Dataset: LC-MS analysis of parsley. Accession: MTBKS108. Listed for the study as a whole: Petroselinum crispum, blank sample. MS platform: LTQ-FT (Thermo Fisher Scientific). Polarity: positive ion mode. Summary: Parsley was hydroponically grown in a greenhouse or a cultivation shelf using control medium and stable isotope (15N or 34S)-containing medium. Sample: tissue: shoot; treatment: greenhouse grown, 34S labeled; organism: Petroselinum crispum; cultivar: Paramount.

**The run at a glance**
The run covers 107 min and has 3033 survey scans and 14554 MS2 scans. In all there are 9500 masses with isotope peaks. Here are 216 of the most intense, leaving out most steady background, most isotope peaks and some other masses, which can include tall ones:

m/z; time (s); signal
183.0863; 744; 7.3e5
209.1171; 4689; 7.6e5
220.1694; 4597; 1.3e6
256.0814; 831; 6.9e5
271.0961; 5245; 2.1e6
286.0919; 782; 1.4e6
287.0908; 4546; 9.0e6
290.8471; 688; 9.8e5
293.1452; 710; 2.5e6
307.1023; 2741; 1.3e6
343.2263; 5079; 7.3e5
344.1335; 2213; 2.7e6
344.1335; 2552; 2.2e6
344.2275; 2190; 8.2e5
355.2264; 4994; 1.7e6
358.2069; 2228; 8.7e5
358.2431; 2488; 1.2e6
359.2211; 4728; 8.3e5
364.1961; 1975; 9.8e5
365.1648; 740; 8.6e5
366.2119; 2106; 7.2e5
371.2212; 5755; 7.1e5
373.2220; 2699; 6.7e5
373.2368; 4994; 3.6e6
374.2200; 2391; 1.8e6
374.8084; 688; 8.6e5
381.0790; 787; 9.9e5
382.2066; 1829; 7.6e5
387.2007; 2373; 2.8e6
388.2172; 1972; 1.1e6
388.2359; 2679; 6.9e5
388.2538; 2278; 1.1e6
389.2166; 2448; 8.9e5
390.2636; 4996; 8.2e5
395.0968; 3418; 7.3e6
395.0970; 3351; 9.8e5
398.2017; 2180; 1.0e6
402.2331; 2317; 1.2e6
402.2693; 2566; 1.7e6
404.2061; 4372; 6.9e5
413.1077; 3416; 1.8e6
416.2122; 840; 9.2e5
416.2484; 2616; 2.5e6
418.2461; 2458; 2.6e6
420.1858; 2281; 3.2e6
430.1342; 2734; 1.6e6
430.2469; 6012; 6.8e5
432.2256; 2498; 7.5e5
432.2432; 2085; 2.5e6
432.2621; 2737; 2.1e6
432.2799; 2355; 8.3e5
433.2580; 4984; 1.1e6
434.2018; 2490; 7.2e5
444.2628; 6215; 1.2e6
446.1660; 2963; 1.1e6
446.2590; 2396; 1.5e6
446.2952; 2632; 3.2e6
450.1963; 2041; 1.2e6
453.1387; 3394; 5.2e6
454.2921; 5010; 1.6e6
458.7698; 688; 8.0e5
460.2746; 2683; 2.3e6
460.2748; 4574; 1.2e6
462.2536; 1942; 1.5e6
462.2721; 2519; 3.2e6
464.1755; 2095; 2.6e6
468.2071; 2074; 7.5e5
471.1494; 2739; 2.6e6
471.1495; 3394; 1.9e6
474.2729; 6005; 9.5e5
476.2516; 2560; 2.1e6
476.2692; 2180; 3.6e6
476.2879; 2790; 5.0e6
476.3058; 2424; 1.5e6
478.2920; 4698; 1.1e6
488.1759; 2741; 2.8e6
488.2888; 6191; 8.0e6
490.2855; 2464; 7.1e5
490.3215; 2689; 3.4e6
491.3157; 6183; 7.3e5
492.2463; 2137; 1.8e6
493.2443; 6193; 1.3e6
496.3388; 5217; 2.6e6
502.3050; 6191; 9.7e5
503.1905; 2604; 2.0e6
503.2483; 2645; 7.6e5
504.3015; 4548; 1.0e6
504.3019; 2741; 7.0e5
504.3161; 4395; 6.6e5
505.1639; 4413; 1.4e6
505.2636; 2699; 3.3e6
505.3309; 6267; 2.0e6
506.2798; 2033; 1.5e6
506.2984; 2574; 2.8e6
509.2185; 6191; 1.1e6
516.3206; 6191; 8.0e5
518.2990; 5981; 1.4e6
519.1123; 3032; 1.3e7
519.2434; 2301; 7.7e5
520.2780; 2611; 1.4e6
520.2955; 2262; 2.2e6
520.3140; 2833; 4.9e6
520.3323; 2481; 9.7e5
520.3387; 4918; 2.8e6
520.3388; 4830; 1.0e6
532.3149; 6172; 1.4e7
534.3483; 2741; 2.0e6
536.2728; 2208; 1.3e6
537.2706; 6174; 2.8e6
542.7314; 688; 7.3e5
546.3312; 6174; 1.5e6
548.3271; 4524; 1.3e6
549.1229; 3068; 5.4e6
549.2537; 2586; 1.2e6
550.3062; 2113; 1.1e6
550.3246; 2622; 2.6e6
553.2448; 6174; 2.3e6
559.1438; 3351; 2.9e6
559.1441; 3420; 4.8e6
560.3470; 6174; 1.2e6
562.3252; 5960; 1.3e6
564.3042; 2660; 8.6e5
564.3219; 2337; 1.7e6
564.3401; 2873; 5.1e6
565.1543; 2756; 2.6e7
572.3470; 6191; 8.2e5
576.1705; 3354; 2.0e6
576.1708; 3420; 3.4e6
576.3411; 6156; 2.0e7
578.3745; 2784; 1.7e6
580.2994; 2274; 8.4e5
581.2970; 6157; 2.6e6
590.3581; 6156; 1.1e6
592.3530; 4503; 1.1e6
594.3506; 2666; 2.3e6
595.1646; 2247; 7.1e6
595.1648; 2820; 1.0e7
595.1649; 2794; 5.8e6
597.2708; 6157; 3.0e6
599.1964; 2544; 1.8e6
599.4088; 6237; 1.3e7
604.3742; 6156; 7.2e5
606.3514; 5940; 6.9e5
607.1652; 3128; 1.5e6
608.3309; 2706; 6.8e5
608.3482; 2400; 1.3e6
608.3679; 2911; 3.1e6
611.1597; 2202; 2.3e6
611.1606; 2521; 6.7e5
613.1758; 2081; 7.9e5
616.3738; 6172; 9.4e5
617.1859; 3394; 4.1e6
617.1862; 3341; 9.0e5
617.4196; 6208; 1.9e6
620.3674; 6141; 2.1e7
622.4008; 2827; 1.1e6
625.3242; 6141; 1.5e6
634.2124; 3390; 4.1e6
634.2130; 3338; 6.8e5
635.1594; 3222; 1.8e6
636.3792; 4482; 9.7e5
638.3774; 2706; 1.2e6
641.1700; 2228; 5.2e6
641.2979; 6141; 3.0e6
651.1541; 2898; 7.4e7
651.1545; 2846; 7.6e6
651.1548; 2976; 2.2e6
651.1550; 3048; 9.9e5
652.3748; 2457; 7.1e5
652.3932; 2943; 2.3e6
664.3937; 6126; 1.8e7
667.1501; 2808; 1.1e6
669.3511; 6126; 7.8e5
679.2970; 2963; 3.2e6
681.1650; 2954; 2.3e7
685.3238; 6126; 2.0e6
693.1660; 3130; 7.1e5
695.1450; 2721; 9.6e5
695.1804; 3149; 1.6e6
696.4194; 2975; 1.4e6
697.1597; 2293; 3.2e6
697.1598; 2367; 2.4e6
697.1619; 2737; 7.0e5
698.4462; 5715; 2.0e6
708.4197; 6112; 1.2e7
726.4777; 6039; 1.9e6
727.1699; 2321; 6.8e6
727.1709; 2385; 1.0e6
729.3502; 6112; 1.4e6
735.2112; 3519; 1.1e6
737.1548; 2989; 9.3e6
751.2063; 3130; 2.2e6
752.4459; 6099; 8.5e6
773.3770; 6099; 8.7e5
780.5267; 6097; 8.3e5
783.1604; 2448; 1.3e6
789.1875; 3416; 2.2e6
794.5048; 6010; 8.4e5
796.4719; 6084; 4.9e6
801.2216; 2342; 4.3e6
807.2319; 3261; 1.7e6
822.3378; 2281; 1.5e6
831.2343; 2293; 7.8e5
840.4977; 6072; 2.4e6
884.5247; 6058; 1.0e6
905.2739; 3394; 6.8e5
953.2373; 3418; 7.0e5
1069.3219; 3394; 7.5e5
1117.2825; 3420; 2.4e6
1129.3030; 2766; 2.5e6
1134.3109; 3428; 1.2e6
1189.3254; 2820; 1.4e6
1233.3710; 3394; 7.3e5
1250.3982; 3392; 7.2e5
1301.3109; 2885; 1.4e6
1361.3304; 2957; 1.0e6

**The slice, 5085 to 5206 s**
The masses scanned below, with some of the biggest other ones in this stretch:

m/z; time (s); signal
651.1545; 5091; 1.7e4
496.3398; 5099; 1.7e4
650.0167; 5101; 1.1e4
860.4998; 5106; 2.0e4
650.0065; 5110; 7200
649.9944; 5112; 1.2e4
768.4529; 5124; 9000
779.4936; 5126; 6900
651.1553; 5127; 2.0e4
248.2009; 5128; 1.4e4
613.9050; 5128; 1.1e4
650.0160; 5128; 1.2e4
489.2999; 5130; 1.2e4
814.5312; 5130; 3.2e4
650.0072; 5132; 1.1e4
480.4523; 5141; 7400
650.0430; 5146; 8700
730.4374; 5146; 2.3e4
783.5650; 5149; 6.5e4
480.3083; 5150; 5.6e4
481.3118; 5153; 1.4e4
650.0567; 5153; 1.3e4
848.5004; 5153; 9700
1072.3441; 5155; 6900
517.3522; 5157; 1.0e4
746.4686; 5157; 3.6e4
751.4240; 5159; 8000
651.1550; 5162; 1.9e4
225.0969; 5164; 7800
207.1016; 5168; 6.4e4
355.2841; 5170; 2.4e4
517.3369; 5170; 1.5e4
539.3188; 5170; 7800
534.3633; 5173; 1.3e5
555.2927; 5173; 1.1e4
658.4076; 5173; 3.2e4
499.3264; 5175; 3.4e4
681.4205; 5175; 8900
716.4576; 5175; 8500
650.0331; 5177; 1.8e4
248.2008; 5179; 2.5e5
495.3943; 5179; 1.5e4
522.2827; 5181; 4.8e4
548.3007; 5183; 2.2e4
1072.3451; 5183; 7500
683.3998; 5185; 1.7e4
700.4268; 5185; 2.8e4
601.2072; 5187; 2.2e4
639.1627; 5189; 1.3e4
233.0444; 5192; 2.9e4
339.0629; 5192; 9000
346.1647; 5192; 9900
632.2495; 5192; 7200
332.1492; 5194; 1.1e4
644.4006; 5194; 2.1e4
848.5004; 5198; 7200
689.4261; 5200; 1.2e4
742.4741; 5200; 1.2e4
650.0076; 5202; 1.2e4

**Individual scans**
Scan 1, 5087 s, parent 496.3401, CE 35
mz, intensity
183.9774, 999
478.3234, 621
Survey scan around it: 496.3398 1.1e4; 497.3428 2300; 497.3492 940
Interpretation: Ion formula probably C24H51NO7P+. This scan alone may not settle the call. Estimated probability 0.88.

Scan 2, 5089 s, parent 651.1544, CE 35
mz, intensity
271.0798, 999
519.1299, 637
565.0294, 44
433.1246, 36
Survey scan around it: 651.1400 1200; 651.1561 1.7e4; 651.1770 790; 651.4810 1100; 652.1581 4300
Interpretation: The ion is C29H31O17+. This scan alone may not settle the call.

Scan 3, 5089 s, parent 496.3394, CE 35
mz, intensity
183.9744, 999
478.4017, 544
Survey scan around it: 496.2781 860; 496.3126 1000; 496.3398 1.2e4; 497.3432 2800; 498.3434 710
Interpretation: Ion formula probably C24H51NO7P+. This scan alone may not settle the call. Some main peaks are unassigned, so the spectrum may be mixed.

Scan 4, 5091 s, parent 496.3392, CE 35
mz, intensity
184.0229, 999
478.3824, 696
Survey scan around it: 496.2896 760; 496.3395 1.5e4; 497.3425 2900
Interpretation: Ion formula probably C24H51NO7P+. This scan alone may not settle the call.

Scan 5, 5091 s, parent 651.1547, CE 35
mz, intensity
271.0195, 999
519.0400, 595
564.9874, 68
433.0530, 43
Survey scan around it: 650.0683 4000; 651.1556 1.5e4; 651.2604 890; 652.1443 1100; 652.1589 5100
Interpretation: The ion is C29H31O17+. This scan alone may not settle the call. Some main peaks are unassigned, so the spectrum may be mixed.

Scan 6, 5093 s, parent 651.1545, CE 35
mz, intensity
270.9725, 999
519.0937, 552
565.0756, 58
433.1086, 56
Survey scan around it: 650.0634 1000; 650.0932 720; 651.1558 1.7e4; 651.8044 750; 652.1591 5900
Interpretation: The ion is C29H31O17+. This scan alone may not settle the call. Estimated probability 0.98.
Assigned peaks:
- 519.0937 C27H19O11+

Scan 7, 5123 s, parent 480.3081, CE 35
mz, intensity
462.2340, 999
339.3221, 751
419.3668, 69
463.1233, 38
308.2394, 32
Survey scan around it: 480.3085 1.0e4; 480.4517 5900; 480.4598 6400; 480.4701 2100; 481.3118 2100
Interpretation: Ion formula probably C23H47NO7P+. This scan alone may not settle the call. Some main peaks are unassigned, so the spectrum may be mixed. The spectrum may be mixed.

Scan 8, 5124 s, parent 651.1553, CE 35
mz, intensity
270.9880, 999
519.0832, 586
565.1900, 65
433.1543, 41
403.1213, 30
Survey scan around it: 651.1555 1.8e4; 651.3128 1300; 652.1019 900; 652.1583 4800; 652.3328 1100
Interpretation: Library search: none. Candidate ion formulas, none certain: C37H26F3N2O4S+, score 0.30; C40H25F2N2O3S+, score 0.21.

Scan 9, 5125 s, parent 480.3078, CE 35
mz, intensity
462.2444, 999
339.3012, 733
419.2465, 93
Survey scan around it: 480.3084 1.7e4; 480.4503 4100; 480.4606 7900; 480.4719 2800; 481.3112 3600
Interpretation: Ion formula probably C23H47NO7P+. This scan alone may not settle the call. Some main peaks are unassigned, so the spectrum may be mixed. The spectrum may be mixed.

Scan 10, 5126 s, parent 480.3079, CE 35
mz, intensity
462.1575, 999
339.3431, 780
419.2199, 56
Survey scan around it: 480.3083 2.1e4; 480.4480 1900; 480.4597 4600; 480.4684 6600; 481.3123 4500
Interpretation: Ion formula probably C23H47NO7P+. Some main peaks are unassigned, so the spectrum may be mixed.

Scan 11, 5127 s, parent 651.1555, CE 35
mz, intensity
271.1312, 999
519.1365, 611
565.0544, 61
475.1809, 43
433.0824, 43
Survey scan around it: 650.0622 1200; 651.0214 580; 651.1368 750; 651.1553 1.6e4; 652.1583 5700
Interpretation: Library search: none. Candidate ion formulas, none certain: C27H32NaO17+, score 0.09.

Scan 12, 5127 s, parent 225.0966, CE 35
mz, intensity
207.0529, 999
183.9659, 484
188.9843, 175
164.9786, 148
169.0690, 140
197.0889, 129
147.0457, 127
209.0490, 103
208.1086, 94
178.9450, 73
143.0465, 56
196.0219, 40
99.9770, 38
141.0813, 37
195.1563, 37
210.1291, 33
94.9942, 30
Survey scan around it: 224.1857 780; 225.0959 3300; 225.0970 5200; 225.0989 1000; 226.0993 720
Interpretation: Ion formula probably C8H17O7+. This ion alone may not settle the call. Some main peaks are unassigned, so the spectrum may be mixed.

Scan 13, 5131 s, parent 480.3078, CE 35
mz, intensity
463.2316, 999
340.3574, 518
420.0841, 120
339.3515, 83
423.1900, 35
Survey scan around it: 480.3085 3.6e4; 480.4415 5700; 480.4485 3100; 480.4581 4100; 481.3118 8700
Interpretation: Ion formula probably C23H47NO7P+. This scan alone may not settle the call. Some main peaks are unassigned, so the spectrum may be mixed.

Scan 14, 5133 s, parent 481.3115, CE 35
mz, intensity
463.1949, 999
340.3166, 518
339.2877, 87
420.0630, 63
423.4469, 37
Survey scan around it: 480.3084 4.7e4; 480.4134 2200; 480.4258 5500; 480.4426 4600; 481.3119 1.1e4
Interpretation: Ion formula probably C23H47NO7P+. What was isolated is the M+1 isotope of that ion.

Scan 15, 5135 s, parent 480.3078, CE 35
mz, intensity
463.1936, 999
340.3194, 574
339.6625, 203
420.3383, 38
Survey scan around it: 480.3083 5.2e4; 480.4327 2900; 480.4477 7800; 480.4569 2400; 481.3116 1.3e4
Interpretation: Ion formula probably C23H47NO7P+. This scan alone may not settle the call. Some main peaks are unassigned, so the spectrum may be mixed.

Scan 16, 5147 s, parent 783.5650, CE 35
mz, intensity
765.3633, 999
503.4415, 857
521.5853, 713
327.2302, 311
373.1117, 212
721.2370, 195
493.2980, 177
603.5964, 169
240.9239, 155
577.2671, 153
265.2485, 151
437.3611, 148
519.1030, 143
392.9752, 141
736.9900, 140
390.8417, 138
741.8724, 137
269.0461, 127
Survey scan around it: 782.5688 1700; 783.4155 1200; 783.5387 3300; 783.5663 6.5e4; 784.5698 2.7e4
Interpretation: Ion formula probably C43H80N2O8P+.

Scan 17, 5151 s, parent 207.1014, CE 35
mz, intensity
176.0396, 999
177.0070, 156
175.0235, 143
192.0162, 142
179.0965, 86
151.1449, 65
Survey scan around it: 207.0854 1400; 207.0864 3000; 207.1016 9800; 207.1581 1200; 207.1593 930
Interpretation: The ion is C12H15O3+. This scan alone may not settle the call. Some main peaks are unassigned, so the spectrum may be mixed.

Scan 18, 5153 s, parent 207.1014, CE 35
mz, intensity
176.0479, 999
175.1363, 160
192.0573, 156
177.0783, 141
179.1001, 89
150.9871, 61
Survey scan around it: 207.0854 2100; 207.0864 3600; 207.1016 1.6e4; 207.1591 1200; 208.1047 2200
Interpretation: The ion is C12H15O3+. This scan alone may not settle the call.

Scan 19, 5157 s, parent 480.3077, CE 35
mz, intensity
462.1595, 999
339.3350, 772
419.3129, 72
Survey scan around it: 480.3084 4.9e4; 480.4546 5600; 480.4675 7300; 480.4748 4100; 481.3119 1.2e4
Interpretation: The ion is C23H47NO7P+. This scan alone may not settle the call. Some main peaks are unassigned, so the spectrum may be mixed.

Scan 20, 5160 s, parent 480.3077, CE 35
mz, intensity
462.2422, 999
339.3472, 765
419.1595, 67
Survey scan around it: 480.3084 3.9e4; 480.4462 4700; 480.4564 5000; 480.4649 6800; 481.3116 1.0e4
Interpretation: The ion is C23H47NO7P+. This scan alone may not settle the call. Some main peaks are unassigned, so the spectrum may be mixed.

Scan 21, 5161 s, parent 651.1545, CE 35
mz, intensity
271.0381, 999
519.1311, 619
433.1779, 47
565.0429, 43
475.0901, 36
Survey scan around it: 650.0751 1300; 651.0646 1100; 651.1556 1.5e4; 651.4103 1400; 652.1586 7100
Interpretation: The ion is C29H31O17+. This scan alone may not settle the call. Estimated probability 0.97.

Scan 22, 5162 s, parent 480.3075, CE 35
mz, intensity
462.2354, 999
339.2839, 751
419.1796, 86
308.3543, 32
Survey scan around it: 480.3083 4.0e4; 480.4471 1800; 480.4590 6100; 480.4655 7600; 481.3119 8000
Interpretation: Ion formula probably C23H47NO7P+. Some main peaks are unassigned, so the spectrum may be mixed.

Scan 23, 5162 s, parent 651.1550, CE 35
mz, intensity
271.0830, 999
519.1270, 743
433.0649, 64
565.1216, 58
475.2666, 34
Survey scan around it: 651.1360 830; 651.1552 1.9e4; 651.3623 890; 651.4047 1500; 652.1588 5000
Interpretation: The ion is C29H31O17+. This scan alone may not settle the call.

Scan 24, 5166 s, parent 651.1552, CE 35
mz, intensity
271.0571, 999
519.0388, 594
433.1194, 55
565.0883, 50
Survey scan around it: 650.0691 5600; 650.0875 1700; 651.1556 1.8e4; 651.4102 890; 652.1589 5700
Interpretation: The ion is C29H31O17+. This scan alone may not settle the call. Some main peaks are unassigned, so the spectrum may be mixed.

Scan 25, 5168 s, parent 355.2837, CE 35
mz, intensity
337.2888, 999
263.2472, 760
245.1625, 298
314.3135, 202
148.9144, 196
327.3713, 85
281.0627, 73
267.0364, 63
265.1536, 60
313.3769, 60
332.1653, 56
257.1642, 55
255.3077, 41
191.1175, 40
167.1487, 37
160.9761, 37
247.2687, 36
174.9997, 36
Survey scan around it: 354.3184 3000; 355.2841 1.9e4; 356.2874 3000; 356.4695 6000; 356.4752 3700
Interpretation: The ion is C21H39O4+. This scan alone may not settle the call. Some main peaks are unassigned, so the spectrum may be mixed.

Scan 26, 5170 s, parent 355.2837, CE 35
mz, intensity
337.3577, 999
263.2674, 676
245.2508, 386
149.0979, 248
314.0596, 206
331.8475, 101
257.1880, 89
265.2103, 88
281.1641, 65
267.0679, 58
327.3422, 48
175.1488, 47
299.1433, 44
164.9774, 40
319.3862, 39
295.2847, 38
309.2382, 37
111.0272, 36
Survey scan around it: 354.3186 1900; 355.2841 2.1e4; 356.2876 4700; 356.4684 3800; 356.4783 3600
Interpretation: The ion is C21H39O4+. This scan alone may not settle the call. Some main peaks are unassigned, so the spectrum may be mixed.

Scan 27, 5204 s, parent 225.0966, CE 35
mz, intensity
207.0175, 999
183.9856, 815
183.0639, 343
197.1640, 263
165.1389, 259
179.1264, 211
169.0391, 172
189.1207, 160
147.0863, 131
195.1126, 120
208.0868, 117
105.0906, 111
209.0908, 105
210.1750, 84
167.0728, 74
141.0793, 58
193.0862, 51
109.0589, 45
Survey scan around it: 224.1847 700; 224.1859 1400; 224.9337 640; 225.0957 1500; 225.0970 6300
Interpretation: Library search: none. No confident formula. Neutral losses: HCl to 189.1207.

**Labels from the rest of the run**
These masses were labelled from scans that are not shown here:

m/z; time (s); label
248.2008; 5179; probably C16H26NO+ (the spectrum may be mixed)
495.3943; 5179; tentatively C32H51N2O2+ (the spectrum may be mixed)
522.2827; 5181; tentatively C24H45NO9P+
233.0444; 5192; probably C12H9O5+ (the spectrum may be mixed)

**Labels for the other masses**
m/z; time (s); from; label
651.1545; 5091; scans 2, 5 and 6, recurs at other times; probably C29H31O17+ (perhaps background, or a peak's tail)
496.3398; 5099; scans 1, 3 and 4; tentatively C24H51NO7P+
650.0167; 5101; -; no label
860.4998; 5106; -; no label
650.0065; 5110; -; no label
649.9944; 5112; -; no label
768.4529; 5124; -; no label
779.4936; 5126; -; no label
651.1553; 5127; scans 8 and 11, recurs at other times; no label (perhaps background, or a peak's tail)
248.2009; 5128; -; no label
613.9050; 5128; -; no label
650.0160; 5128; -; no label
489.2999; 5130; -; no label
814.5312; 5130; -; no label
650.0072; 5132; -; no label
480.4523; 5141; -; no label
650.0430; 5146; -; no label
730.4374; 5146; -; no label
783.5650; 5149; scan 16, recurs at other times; tentatively C43H80N2O8P+ (perhaps background, or a peak's tail)
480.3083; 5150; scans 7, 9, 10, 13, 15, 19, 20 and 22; tentatively C23H47NO7P+ (the spectrum may be mixed)
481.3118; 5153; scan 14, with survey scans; probably an isotope peak of 480.3083
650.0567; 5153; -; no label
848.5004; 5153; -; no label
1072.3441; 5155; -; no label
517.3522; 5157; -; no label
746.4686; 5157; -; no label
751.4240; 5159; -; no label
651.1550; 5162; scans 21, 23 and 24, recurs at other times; probably C29H31O17+ (perhaps background, or a peak's tail)
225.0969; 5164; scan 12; tentatively C8H17O7+ (the spectrum may be mixed)
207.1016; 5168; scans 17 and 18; probably C12H15O3+ (the spectrum may be mixed)
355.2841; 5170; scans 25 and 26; probably C21H39O4+ (the spectrum may be mixed)
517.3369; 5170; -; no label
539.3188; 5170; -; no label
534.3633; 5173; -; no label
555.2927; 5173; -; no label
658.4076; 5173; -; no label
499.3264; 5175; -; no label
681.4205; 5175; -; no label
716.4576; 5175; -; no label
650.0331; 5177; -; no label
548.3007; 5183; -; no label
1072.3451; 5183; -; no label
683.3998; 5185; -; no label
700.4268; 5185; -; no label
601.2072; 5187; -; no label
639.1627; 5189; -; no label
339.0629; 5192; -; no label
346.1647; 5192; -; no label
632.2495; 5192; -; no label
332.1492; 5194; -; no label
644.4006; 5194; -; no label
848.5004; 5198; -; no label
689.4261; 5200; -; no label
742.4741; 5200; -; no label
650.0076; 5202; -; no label